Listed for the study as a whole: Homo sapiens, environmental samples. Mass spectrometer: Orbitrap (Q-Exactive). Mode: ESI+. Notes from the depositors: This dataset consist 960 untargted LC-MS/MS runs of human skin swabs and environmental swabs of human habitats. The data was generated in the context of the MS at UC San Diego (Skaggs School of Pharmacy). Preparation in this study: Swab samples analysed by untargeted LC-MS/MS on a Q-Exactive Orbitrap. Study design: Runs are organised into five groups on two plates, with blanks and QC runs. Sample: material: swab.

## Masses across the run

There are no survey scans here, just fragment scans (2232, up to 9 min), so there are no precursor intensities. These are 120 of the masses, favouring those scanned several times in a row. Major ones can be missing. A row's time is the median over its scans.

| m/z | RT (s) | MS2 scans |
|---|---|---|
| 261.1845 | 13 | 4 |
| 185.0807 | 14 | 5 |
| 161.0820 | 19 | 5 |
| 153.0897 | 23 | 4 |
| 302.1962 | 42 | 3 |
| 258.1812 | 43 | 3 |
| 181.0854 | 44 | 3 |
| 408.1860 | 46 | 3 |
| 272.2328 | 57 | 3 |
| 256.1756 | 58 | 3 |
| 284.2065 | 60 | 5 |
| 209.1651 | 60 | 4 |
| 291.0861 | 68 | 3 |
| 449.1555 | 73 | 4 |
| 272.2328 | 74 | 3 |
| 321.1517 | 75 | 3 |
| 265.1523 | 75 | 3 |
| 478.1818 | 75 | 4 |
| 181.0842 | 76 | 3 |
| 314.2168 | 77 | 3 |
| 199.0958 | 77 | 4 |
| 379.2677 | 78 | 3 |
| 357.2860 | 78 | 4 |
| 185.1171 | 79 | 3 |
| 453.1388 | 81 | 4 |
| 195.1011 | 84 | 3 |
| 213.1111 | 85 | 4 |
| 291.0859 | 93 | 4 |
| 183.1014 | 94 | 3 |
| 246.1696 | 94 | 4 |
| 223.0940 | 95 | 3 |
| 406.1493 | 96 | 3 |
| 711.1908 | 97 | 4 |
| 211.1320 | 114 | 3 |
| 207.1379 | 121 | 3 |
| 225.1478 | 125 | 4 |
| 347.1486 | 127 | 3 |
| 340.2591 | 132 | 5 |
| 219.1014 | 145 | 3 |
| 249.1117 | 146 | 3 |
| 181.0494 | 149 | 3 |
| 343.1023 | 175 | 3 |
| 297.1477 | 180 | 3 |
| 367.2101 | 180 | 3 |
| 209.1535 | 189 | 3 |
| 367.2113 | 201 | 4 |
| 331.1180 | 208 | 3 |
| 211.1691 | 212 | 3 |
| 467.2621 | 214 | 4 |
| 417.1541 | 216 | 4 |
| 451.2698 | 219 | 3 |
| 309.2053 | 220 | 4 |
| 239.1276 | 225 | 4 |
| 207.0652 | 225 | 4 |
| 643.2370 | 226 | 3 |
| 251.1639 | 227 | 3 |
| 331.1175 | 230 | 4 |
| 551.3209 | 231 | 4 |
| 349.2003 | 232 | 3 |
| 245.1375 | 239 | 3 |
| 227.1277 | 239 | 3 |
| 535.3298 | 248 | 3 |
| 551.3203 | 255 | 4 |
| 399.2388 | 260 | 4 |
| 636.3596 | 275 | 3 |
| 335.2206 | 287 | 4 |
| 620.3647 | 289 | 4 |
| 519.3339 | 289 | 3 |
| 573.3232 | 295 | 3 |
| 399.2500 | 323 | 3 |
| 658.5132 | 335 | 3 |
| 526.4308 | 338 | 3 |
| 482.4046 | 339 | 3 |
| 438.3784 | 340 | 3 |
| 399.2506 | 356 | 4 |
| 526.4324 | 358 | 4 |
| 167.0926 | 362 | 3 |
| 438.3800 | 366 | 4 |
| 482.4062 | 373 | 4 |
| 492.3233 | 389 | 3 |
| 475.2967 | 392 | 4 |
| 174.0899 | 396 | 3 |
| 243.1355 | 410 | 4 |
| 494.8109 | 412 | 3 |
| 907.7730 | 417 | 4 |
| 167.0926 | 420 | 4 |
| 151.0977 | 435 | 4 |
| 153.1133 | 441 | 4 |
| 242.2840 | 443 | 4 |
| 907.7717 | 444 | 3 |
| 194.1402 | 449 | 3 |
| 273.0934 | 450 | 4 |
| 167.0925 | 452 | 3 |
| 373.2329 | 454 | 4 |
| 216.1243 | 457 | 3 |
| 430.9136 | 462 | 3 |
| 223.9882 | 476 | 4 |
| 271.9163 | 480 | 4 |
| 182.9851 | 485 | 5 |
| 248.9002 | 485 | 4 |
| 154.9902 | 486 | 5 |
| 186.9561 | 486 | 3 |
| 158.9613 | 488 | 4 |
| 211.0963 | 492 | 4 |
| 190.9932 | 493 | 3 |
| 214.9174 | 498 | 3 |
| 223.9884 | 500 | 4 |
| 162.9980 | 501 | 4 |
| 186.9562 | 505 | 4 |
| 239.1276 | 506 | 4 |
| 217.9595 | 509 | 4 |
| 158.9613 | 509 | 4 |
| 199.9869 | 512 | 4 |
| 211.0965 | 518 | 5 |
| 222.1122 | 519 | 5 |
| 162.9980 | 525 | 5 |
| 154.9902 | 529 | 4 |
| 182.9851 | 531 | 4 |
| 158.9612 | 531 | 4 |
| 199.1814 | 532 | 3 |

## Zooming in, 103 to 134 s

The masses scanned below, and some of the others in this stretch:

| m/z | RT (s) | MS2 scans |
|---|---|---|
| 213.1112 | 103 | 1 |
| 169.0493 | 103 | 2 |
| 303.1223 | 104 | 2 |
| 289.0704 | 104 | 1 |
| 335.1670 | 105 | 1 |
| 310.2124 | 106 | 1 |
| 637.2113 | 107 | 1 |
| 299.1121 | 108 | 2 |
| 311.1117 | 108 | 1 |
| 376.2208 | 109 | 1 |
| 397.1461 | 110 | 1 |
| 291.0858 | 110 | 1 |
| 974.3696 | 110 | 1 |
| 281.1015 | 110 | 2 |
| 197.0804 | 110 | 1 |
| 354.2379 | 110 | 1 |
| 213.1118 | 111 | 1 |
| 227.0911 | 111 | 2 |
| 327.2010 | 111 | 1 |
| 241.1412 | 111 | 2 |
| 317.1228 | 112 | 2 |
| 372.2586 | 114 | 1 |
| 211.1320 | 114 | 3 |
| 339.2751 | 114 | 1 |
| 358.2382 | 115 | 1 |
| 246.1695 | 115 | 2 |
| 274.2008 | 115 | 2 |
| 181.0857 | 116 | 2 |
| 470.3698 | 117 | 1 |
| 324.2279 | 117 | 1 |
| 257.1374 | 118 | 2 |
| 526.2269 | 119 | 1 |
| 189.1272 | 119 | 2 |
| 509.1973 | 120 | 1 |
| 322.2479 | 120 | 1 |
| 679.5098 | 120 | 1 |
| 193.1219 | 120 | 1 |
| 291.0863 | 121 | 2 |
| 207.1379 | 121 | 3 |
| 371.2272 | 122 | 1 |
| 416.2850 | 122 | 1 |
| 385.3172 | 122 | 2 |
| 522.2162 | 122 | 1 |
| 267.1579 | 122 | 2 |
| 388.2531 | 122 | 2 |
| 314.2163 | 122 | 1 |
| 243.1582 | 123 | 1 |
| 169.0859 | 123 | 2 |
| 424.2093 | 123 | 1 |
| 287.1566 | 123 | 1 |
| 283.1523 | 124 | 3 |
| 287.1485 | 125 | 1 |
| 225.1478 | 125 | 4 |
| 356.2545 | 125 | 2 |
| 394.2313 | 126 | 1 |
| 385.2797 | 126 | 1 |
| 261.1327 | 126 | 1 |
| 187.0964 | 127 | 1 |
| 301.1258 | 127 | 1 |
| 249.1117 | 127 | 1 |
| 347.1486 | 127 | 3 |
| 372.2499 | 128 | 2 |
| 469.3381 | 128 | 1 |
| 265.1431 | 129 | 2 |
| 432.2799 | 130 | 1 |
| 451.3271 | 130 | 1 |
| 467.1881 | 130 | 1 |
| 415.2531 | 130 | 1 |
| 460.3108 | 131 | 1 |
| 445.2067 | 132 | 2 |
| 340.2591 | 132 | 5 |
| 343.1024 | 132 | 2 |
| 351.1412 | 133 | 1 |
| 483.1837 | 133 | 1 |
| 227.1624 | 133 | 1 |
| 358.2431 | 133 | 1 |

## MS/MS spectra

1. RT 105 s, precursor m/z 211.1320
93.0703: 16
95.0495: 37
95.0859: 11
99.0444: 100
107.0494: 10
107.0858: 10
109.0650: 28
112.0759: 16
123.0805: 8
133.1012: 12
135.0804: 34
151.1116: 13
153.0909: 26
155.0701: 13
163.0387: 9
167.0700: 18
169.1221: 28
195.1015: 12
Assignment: Ion formula C12H19O3+; adduct and structure open.
Peak assignments:
  195.1015 C11H15O3+
  169.1221 C10H17O2+
  167.0700 C9H11O3+
  155.0701 C8H11O3+
  153.0909 C9H13O2+
  151.1116 C10H15O+
  133.1012 C10H13+
  109.0650 C7H9O+
  107.0858 C8H11+
  107.0494 C7H7O+
  99.0444 C5H7O2+
  95.0859 C7H11+
  95.0495 C6H7O+
  93.0703 C7H9+

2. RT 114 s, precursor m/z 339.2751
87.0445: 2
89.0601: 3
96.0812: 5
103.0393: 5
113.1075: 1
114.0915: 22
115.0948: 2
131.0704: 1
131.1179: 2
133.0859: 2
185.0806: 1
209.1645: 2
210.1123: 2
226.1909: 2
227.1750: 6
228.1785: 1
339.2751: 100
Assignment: Best ion formula, uncertain: C18H35N4O2+.
Peak assignments:
  339.2751 C18H35N4O2+ (precursor)
  227.1750 C12H23N2O2+
  226.1909 C12H24N3O+
  209.1645 C12H21N2O+
  131.1179 C6H15N2O+
  114.0915 C6H12NO+
  113.1075 C6H13N2+
  96.0812 C6H10N+
  87.0445 C4H7O2+

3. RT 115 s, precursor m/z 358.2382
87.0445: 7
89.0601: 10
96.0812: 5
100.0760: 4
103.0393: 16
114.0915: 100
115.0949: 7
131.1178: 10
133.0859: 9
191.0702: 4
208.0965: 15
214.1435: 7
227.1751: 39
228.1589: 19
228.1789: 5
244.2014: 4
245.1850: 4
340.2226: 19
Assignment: Low-mass fragments fit 133.0859 C6H13O3+, 131.1178 C6H15N2O+, 114.0915 C6H12NO+, 103.0393 C4H7O3+, 96.0812 C6H10N+, 89.0601 C4H9O2+, 87.0445 C4H7O2+.

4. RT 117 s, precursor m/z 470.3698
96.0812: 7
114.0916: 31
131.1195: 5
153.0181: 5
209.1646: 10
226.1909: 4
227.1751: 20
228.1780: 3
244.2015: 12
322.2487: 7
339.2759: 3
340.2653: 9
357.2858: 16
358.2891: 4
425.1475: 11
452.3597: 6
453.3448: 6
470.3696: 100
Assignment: Ion formula C24H48N5O4+; adduct and structure open. Class: Carboxylic acids and derivatives.
Peak assignments:
  470.3696 C24H48N5O4+ (precursor)
  453.3448 C24H45N4O4+
  452.3597 C24H46N5O3+
  357.2858 C18H37N4O3+
  339.2759 C18H35N4O2+
  322.2487 C18H32N3O2+
  244.2015 C12H26N3O2+
  227.1751 C12H23N2O2+
  226.1909 C12H24N3O+
  209.1646 C12H21N2O+
  153.0181 C7H5O4+
  114.0916 C6H12NO+
  96.0812 C6H10N+

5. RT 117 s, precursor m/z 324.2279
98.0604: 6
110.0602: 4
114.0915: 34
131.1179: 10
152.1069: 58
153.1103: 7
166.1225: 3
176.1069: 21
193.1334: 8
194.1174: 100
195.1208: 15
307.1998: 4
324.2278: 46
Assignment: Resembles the [M+H]+ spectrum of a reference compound (CC(=O)NCCCCNCc1ccco1, m/z 211.1441); the precursor differs by +C6H11NO. Formula C17H29N3O3, [M+H]+. Likely change: a leucine or isoleucine residue added. The link is tentative.
Peak assignments:
  324.2278 C17H30N3O3+ (precursor)
  194.1174 C11H16NO2+
  193.1334 C11H17N2O+
  166.1225 C10H16NO+
  152.1069 C9H14NO+
  131.1179 C6H15N2O+
  114.0915 C6H12NO+
  110.0602 C6H8NO+
  98.0604 C5H8NO+

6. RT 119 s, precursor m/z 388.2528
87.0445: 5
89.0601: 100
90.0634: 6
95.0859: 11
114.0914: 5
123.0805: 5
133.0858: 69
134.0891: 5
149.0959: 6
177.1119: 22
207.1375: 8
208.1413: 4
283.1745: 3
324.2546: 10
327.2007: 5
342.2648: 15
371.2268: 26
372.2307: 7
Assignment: Likely Octaethylene glycol, OCCOCCOCCOCCOCCOCCOCCOCCO (C16H34O9, [M+NH4]+). Class: Organooxygen compounds.
Candidates for C16H34O9 [M+NH4]+, with the chance of each:
  Octaethylene glycol, OCCOCCOCCOCCOCCOCCOCCOCCO 86%
  not listed 14%
Peak assignments:
  371.2268 C16H35O9+
  327.2007 C14H31O8+ from *OCCOCCOCCOCCOCCOCCOCCO
  207.1375 C13H19O2+
  177.1119 C8H17O4+ from *CCOCCOCCOCCO
  149.0959 C10H13O+
  133.0858 C6H13O3+ from *CCOCCOCCO
  95.0859 C7H11+
  89.0601 C4H9O2+ from *CCOCCO
  87.0445 C4H7O2+

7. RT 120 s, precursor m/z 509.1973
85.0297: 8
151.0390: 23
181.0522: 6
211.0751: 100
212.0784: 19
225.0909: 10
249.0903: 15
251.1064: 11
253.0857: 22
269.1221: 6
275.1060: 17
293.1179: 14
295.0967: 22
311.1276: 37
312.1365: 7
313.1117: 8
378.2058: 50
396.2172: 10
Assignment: Likely formula C25H32O11 ([M+H]+, ion C25H33O11+).
Peak assignments:
  313.1117 C11H21O10+
  311.1276 C19H19O4+
  275.1060 C19H15O2+
  269.1221 C10H21O8+
  253.0857 C16H13O3+
  251.1064 C17H15O2+
  249.0903 C17H13O2+
  225.0909 C15H13O2+
  211.0751 C14H11O2+
  151.0390 C8H7O3+

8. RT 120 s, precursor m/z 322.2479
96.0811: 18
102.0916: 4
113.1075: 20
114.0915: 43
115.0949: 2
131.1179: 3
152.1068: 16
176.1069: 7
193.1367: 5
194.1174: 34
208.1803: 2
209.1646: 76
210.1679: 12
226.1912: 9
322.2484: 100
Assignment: Best ion formula, uncertain: C18H32N3O2+. A better scan would help confirm this.
Peak assignments:
  322.2484 C18H32N3O2+ (precursor)
  226.1912 C12H24N3O+
  209.1646 C12H21N2O+
  194.1174 C11H16NO2+
  176.1069 C11H14NO+
  152.1068 C9H14NO+
  114.0915 C6H12NO+
  113.1075 C6H13N2+
  102.0916 C5H12NO+
  96.0811 C6H10N+

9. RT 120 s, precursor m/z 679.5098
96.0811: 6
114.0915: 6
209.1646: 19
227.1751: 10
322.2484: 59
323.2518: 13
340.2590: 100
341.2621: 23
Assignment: Best ion formula, uncertain: C36H67N6O6+.
Peak assignments:
  340.2590 C18H34N3O3+
  322.2484 C18H32N3O2+
  227.1751 C12H23N2O2+
  209.1646 C12H21N2O+
  114.0915 C6H12NO+
  96.0811 C6H10N+

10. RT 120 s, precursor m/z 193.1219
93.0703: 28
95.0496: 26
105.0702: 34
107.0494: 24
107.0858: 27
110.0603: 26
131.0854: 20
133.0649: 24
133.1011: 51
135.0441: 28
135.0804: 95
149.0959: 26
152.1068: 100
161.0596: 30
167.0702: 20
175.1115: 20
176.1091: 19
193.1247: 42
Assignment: Ion formula C12H17O2+; adduct and structure open.
Candidates for C12H18O3 [M+H-H2O]+, with the chance of each:
  Jasmonic acid, CCC=CCC1C(=O)CCC1CC(=O)O 11%
  not listed 89%
Peak assignments:
  175.1115 C12H15O+
  149.0959 C10H13O+
  135.0441 C8H7O2+
  133.1011 C10H13+
  133.0649 C9H9O+
  131.0854 C10H11+
  107.0858 C8H11+
  107.0494 C7H7O+
  105.0702 C8H9+
  95.0496 C6H7O+
  93.0703 C7H9+

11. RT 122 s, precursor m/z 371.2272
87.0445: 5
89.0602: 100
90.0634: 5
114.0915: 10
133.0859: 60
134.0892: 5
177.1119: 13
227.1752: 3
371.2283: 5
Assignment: Appears at about the same time as scan 6, and together they fit one molecule, C16H34O9, as [M+NH4]+ there and [M+H]+ here. Octaethylene glycol, OCCOCCOCCOCCOCCOCCOCCOCCO; C16H34O9, [M+H]+. No standard was run. Class: Organooxygen compounds.
Candidates for C16H34O9 [M+H]+, with the chance of each:
  Octaethylene glycol, OCCOCCOCCOCCOCCOCCOCCOCCO 91%
  not listed 9%
Peak assignments:
  371.2283 C16H35O9+ (precursor)
  177.1119 C8H17O4+ from *CCOCCOCCOCCO
  133.0859 C6H13O3+ from *CCOCCOCCO
  89.0602 C4H9O2+ from *CCOCCO
  87.0445 C4H7O2+

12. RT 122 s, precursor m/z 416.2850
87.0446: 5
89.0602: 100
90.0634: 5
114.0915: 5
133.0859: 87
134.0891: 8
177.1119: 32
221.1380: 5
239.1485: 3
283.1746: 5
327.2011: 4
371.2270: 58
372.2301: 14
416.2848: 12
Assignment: Likely formula C18H38O9 ([M+NH4]+, ion C18H42NO9+).
Candidates for C18H38O9 [M+NH4]+, with the chance of each:
  3,6,9,12,15,18,21,24-octaoxahexacosan-1-ol, CCOCCOCCOCCOCCOCCOCCOCCOCCO 41%
  not listed 59%
Peak assignments:
  416.2848 C18H42NO9+ (precursor)
  371.2270 C16H35O9+
  327.2011 C14H31O8+
  283.1746 C12H27O7+
  221.1380 C10H21O5+
  177.1119 C8H17O4+
  133.0859 C6H13O3+
  89.0602 C4H9O2+
  87.0446 C4H7O2+

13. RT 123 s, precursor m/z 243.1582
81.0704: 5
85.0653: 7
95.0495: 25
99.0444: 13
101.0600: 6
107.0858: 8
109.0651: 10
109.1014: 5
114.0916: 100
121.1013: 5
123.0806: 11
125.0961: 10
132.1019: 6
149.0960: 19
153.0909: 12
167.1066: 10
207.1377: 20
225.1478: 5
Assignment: Likely formula C13H22O4 ([M+H]+, ion C13H23O4+).
Peak assignments:
  225.1478 C13H21O3+
  207.1377 C13H19O2+
  167.1066 C10H15O2+
  153.0909 C9H13O2+
  149.0960 C10H13O+
  109.1014 C8H13+
  109.0651 C7H9O+
  107.0858 C8H11+
  101.0600 C5H9O2+
  99.0444 C5H7O2+
  95.0495 C6H7O+
  85.0653 C5H9O+
  81.0704 C6H9+

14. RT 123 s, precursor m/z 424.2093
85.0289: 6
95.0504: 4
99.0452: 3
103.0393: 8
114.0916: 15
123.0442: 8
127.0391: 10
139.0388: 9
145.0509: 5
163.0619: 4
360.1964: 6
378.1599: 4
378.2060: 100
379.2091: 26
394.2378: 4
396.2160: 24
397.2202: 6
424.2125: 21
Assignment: Best ion formula, uncertain: C25H30NO5+.
Peak assignments:
  424.2125 C25H30NO5+ (precursor)
  396.2160 C24H30NO4+
  378.2060 C24H28NO3+
  360.1964 C24H26NO2+
  139.0388 C7H7O3+
  127.0391 C6H7O3+
  123.0442 C7H7O2+
  114.0916 C6H12NO+
  103.0393 C4H7O3+
  85.0289 C4H5O2+

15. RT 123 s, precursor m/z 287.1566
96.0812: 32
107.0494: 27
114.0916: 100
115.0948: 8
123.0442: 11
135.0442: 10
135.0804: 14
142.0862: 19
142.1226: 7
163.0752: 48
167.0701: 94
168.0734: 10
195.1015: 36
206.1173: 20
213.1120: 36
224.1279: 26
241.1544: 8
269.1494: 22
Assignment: Low-mass fragments fit 142.1226 C8H16NO+, 114.0916 C6H12NO+, 96.0812 C6H10N+.

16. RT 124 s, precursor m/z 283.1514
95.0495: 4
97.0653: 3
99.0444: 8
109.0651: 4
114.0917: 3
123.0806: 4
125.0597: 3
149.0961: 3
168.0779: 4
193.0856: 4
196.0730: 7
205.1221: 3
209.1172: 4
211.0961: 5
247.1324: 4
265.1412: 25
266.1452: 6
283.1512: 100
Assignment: Likely formula C13H24O5 ([M+Na]+, ion C13H24NaO5+).
Peak assignments:
  283.1512 C13H24NaO5+ (precursor)
  265.1412 C13H22NaO4+
  209.1172 C12H17O3+
  205.1221 C13H17O2+
  149.0961 C10H13O+
  125.0597 C7H9O2+
  109.0651 C7H9O+
  99.0444 C5H7O2+
  97.0653 C6H9O+
  95.0495 C6H7O+

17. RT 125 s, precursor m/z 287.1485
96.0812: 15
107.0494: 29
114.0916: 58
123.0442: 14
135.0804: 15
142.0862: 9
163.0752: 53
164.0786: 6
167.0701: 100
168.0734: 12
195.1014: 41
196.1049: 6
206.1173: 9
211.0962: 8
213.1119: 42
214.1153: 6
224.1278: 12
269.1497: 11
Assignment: Likely formula C14H22O6 ([M+H]+, ion C14H23O6+).
Candidates for C14H22O6 [M+H]+, with the chance of each:
  COc1cc(CCCO)cc(OC)c1OC(CO)CO 14%
  not listed 86%
Peak assignments:
  213.1119 C11H17O4+
  211.0962 C11H15O4+
  195.1014 C11H15O3+
  167.0701 C9H11O3+
  123.0442 C7H7O2+
  107.0494 C7H7O+

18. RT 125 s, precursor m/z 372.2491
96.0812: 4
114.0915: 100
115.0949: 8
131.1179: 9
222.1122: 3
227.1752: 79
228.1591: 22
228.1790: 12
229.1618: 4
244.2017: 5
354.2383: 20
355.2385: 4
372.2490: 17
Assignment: Best ion formula, uncertain: C18H34N3O5+.
Peak assignments:
  372.2490 C18H34N3O5+ (precursor)
  354.2383 C18H32N3O4+
  244.2017 C12H26N3O2+
  228.1591 C12H22NO3+
  227.1752 C12H23N2O2+
  131.1179 C6H15N2O+
  114.0915 C6H12NO+

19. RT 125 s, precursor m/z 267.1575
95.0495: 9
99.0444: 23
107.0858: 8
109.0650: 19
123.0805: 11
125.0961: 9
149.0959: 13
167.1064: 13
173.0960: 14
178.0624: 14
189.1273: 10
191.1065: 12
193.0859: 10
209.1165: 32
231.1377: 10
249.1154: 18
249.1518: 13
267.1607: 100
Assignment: Ion formula C15H23O4+; adduct and structure open. A better scan would help confirm this.
Peak assignments:
  267.1607 C15H23O4+ (precursor)
  231.1377 C15H19O2+
  209.1165 C12H17O3+
  193.0859 C11H13O3+
  191.1065 C12H15O2+
  189.1273 C13H17O+
  178.0624 C10H10O3+•
  173.0960 C12H13O+
  167.1064 C10H15O2+
  149.0959 C10H13O+
  109.0650 C7H9O+
  107.0858 C8H11+
  99.0444 C5H7O2+
  95.0495 C6H7O+

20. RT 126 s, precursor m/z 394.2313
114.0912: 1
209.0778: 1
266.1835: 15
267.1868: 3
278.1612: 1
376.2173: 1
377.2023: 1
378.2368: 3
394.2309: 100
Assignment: Ion formula C18H33N3NaO5+; adduct and structure open.
Peak assignments:
  394.2309 C18H33N3NaO5+ (precursor)
  266.1835 C12H25N3NaO2+

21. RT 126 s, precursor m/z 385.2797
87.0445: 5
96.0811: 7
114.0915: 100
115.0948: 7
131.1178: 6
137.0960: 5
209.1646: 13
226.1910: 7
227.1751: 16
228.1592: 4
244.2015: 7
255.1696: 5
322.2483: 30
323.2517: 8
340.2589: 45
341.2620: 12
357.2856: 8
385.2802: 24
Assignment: Likely formula C19H36N4O4 ([M+H]+, ion C19H37N4O4+).
Candidates for C19H36N4O4 [M+H]+, with the chance of each:
  NC(=O)CCCCCNC(=O)CCCCCNC(=O)CCCCCNC=O (in silico) 13%
  not listed 87%
Peak assignments:
  385.2802 C19H37N4O4+ (precursor)
  357.2856 C18H37N4O3+
  340.2589 C18H34N3O3+
  322.2483 C18H32N3O2+
  255.1696 C13H23N2O3+
  244.2015 C12H26N3O2+
  228.1592 C12H22NO3+
  227.1751 C12H23N2O2+
  226.1910 C12H24N3O+
  209.1646 C12H21N2O+
  137.0960 C9H13O+
  131.1178 C6H15N2O+
  114.0915 C6H12NO+
  96.0811 C6H10N+
  87.0445 C4H7O2+

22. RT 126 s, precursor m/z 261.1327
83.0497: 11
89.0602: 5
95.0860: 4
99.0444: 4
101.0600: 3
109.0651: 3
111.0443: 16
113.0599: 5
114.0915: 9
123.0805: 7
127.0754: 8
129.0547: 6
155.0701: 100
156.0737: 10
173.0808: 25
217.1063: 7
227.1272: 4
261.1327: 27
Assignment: Likely magnesium adduct ion: MgC12H19N3O2+.

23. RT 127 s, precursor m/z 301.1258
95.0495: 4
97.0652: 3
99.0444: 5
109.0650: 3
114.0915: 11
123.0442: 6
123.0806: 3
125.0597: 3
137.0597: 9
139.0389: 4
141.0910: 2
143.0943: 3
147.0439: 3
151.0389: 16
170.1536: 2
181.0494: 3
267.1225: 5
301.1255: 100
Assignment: Likely formula C12H22O7 ([M+Na]+, ion C12H22NaO7+). Another ion of the same compound would help confirm this.
Peak assignments:
  301.1255 C12H22NaO7+ (precursor)
  181.0494 C9H9O4+
  151.0389 C8H7O3+
  147.0439 C9H7O2+
  141.0910 C8H13O2+
  139.0389 C7H7O3+
  137.0597 C8H9O2+
  125.0597 C7H9O2+
  123.0442 C7H7O2+
  109.0650 C7H9O+
  99.0444 C5H7O2+
  97.0652 C6H9O+
  95.0495 C6H7O+

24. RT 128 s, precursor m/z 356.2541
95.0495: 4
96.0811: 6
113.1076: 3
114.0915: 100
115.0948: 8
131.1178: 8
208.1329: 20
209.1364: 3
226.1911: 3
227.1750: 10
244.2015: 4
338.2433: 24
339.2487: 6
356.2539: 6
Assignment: Likely formula C18H33N3O4 ([M+H]+, ion C18H34N3O4+).
Candidates for C18H33N3O4 [M+H]+, with the chance of each:
  CC(=O)CCCC(=O)NCCCCCC(=O)NCCCCCC(N)=O (in silico) 13%
  not listed 87%
Peak assignments:
  356.2539 C18H34N3O4+ (precursor)
  338.2433 C18H32N3O3+
  227.1750 C12H23N2O2+
  208.1329 C12H18NO2+
  131.1178 C6H15N2O+
  114.0915 C6H12NO+
  96.0811 C6H10N+
  95.0495 C6H7O+

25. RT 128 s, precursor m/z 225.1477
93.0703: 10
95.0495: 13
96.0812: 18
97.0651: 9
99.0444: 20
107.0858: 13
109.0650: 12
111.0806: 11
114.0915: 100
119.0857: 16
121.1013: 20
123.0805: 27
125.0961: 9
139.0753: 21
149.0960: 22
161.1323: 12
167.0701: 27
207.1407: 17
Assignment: Comes out with scan 13, and together they fit one molecule, C13H22O4, as [M+H]+ there and [M+H-H2O]+ here. That would make the ion C13H21O3+.
Peak assignments:
  167.0701 C9H11O3+
  161.1323 C12H17+
  149.0960 C10H13O+
  139.0753 C8H11O2+
  119.0857 C9H11+
  111.0806 C7H11O+
  109.0650 C7H9O+
  107.0858 C8H11+
  99.0444 C5H7O2+
  97.0651 C6H9O+
  95.0495 C6H7O+
  93.0703 C7H9+

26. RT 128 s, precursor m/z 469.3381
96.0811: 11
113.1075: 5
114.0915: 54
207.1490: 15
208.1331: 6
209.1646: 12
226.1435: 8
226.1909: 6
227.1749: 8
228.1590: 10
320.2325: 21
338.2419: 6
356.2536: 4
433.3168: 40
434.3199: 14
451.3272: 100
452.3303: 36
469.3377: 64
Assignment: Likely formula C24H44N4O5 ([M+H]+, ion C24H45N4O5+).
Candidates for C24H44N4O5 [M+H]+, with the chance of each:
  O=C1CCCCCNC(=O)CCCCCNC(=O)CCCC(O)CNC(=O)CCCCCN1 (in silico) 11%
  O=C1CCCCCNC(=O)CCCCCNC(=O)CCC(O)CCNC(=O)CCCCCN1 (in silico) 3%
  not listed 86%
Peak assignments:
  469.3377 C24H45N4O5+ (precursor)
  451.3272 C24H43N4O4+
  433.3168 C24H41N4O3+
  356.2536 C18H34N3O4+
  320.2325 C18H30N3O2+
  228.1590 C12H22NO3+
  227.1749 C12H23N2O2+
  226.1909 C12H24N3O+
  226.1435 C12H20NO3+
  209.1646 C12H21N2O+
  208.1331 C12H18NO2+
  207.1490 C12H19N2O+
  114.0915 C6H12NO+
  113.1075 C6H13N2+
  96.0811 C6H10N+

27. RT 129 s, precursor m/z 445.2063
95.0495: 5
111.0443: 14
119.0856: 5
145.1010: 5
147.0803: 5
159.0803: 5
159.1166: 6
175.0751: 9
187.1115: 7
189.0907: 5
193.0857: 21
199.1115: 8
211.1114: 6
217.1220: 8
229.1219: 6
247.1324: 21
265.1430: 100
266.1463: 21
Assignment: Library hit: CC(C=CC1(O)C2(C)COC1(C)CC(OC1OC(CO)C(O)C(O)C1O)C2)=CC(=O)O; C21H32O10; [M+H]+. No standard was run, so an isomer is possible.
Peak assignments:
  265.1430 C15H21O4+
  247.1324 C15H19O3+
  229.1219 C15H17O2+
  217.1220 C14H17O2+
  211.1114 C15H15O+
  199.1115 C14H15O+
  193.0857 C11H13O3+
  189.0907 C12H13O2+
  187.1115 C13H15O+
  175.0751 C11H11O2+
  159.1166 C12H15+
  159.0803 C11H11O+
  147.0803 C10H11O+
  145.1010 C11H13+
  119.0856 C9H11+
  111.0443 C6H7O2+
  95.0495 C6H7O+

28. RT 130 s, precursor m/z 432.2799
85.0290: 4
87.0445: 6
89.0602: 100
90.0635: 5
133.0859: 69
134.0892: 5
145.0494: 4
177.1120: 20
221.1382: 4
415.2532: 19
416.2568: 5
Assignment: Likely Nonaethylene glycol, OCCOCCOCCOCCOCCOCCOCCOCCOCCO (C18H38O10, [M+NH4]+).
Candidates for C18H38O10 [M+NH4]+, with the chance of each:
  Nonaethylene glycol, OCCOCCOCCOCCOCCOCCOCCOCCOCCO 87%
  not listed 13%
Peak assignments:
  415.2532 C18H39O10+
  177.1120 C8H17O4+ from *CCOCCOCCOCCO
  133.0859 C6H13O3+ from *CCOCCOCCO
  89.0602 C4H9O2+ from *CCOCCO
  87.0445 C4H7O2+
  85.0290 C4H5O2+

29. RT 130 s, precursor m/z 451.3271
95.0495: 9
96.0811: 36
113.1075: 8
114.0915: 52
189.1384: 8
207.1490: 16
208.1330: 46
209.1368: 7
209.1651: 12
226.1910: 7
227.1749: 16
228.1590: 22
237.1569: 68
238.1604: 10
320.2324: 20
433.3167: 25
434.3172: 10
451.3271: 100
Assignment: Comes out with scan 26, and together they fit one molecule, C24H44N4O5, as [M+H]+ there and [M+H-H2O]+ here. So this ion is probably C24H43N4O4+.
Peak assignments:
  451.3271 C24H43N4O4+ (precursor)
  433.3167 C24H41N4O3+
  320.2324 C18H30N3O2+
  237.1569 C8H21N4O4+
  228.1590 C12H22NO3+
  227.1749 C12H23N2O2+
  226.1910 C12H24N3O+
  209.1651 C12H21N2O+
  208.1330 C12H18NO2+
  207.1490 C12H19N2O+
  189.1384 C12H17N2+
  114.0915 C6H12NO+
  113.1075 C6H13N2+
  96.0811 C6H10N+
  95.0495 C6H7O+

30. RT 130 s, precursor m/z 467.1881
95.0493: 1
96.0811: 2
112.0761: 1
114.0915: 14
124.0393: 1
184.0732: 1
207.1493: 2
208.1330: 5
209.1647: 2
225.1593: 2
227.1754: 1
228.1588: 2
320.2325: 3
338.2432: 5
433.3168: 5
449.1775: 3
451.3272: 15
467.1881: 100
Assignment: Appears at about the same time as scan 27, and the two masses fit one molecule, C21H32O10, as [M+H]+ there and [M+Na]+ here. So this ion is probably C21H32NaO10+.

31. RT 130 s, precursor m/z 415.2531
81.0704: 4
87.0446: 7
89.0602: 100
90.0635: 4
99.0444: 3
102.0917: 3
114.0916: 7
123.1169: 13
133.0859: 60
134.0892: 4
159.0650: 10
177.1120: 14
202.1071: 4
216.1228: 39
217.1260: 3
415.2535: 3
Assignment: Elutes with scan 28, and the two masses fit one molecule, C18H38O10, as [M+NH4]+ there and [M+H]+ here. Likely Nonaethylene glycol, OCCOCCOCCOCCOCCOCCOCCOCCOCCO (C18H38O10, [M+H]+).
Candidates for C18H38O10 [M+H]+, with the chance of each:
  Nonaethylene glycol, OCCOCCOCCOCCOCCOCCOCCOCCOCCO 71%
  not listed 29%
Peak assignments:
  415.2535 C18H39O10+ (precursor)
  177.1120 C8H17O4+ from *CCOCCOCCOCCO
  159.0650 C7H11O4+
  133.0859 C6H13O3+ from *CCOCCOCCO
  123.1169 C9H15+
  89.0602 C4H9O2+ from *CCOCCO
  87.0446 C4H7O2+

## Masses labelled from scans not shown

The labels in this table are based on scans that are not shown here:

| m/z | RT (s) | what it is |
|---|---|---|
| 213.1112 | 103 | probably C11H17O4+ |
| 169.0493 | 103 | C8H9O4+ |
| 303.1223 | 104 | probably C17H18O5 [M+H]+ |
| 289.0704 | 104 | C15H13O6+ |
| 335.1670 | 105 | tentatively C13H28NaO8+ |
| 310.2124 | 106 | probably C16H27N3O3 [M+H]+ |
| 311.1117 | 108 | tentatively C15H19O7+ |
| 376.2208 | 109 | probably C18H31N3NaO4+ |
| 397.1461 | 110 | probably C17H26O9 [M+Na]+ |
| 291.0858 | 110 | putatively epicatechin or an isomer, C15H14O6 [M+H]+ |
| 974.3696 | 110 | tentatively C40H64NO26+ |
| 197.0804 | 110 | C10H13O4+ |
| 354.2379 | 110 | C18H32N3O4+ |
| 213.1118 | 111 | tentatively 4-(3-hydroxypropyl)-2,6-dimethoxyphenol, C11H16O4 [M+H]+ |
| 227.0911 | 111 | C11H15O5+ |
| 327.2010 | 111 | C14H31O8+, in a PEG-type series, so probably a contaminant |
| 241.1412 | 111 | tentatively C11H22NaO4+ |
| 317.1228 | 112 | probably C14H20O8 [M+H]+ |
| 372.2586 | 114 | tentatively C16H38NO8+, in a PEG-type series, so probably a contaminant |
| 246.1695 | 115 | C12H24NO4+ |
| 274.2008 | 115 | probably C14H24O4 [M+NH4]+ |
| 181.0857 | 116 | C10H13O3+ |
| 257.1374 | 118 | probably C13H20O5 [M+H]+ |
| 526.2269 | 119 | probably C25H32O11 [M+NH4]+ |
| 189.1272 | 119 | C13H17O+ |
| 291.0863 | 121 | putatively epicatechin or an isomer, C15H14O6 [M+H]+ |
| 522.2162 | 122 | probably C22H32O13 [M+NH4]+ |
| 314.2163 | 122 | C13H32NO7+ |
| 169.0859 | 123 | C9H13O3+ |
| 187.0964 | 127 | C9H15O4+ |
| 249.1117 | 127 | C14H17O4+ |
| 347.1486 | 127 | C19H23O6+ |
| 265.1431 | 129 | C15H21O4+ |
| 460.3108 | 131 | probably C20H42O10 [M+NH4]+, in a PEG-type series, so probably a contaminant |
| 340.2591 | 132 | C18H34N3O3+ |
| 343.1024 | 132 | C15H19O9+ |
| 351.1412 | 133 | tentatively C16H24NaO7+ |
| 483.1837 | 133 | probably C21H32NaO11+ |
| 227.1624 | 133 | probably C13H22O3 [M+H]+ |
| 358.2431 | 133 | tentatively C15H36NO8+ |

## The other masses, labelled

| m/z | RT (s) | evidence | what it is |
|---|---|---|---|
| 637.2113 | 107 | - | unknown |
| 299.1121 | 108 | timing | probably [M+H-H2O]+ of the molecule that gives 317.1228 (C14H20O8) |
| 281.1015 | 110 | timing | probably [M+H-2H2O]+ of the molecule that gives 317.1228 (C14H20O8) |
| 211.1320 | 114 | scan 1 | C12H19O3+ |
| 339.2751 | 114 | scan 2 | tentatively C18H35N4O2+ |
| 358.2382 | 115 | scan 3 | unknown |
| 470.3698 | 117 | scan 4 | C24H48N5O4+ |
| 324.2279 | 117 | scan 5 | probably C17H29N3O3 [M+H]+ |
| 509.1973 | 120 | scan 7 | probably C25H32O11 [M+H]+ |
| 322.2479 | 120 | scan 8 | tentatively C18H32N3O2+ |
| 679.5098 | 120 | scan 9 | tentatively C36H67N6O6+ |
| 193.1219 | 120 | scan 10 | C12H17O2+ |
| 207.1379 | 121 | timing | probably [M+H-2H2O]+ of the molecule that gives 243.1582 (C13H22O4) |
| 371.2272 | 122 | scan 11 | Octaethylene glycol, C16H34O9 [M+H]+, usually a lab contaminant |
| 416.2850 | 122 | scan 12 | probably C18H38O9 [M+NH4]+, in a PEG-type series, so probably a contaminant |
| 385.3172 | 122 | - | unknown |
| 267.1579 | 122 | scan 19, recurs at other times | probably C15H23O4+ (perhaps background, or a peak's tail) |
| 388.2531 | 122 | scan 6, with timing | probably [M+NH4]+ of the molecule that gives 371.2272 (Octaethylene glycol), usually a lab contaminant |
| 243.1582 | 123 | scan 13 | probably C13H22O4 [M+H]+ |
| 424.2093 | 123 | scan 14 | tentatively C25H30NO5+ |
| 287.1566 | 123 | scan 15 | unknown |
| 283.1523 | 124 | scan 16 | probably C13H24O5 [M+Na]+ |
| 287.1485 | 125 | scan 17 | probably C14H22O6 [M+H]+ |
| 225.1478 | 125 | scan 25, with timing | probably [M+H-H2O]+ of the molecule that gives 243.1582 (C13H22O4) |
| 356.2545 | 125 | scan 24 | probably C18H33N3O4 [M+H]+ |
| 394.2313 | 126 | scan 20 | C18H33N3NaO5+ |
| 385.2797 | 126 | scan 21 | probably C19H36N4O4 [M+H]+ |
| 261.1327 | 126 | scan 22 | probably a magnesium adduct ion |
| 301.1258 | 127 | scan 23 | probably C12H22O7 [M+Na]+ |
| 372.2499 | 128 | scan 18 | tentatively C18H34N3O5+ |
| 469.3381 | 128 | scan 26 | probably C24H44N4O5 [M+H]+ |
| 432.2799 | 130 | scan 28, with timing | probably [M+NH4]+ of the molecule that gives 415.2531 (likely Nonaethylene glycol), usually a lab contaminant |
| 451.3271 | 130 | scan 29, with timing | probably [M+H-H2O]+ of the molecule that gives 469.3381 (C24H44N4O5) |
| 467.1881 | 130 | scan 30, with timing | probably [M+Na]+ of the molecule that gives 445.2067 (C21H32O10) |
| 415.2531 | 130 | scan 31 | likely Nonaethylene glycol, C18H38O10 [M+H]+, usually a lab contaminant |
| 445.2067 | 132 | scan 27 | putatively CC(C=CC1(O)C2(C)COC1(C)CC(OC1OC(CO)C(O)C(O)C1O)C2)=CC(=O)O or an isomer, C21H32O10 [M+H]+ |

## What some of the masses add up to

- At 112 s, 3 masses probably come from one molecule, C14H20O8: 317.1228 [M+H]+, 299.1121 [M+H-H2O]+ and 281.1015 [M+H-2H2O]+.
- At 122 s, 2 masses probably come from one molecule, Octaethylene glycol (C16H34O9), usually a lab contaminant: 371.2272 [M+H]+ and 388.2531 [M+NH4]+.
- At 123 s, 3 masses probably come from one molecule, C13H22O4: 243.1582 [M+H]+, 225.1478 [M+H-H2O]+ and 207.1379 [M+H-2H2O]+.
- At 128 s, 2 masses probably come from one molecule, C24H44N4O5: 469.3381 [M+H]+ and 451.3271 [M+H-H2O]+.
- At 130 s, 2 masses probably come from one molecule, likely Nonaethylene glycol (C18H38O10), usually a lab contaminant: 415.2531 [M+H]+ and 432.2799 [M+NH4]+.
- At 132 s, 2 masses probably come from one molecule, putatively CC(C=CC1(O)C2(C)COC1(C)CC(OC1OC(CO)C(O)C(O)C1O)C2)=CC(=O)O or an isomer (C21H32O10): 445.2067 [M+H]+ and 467.1881 [M+Na]+.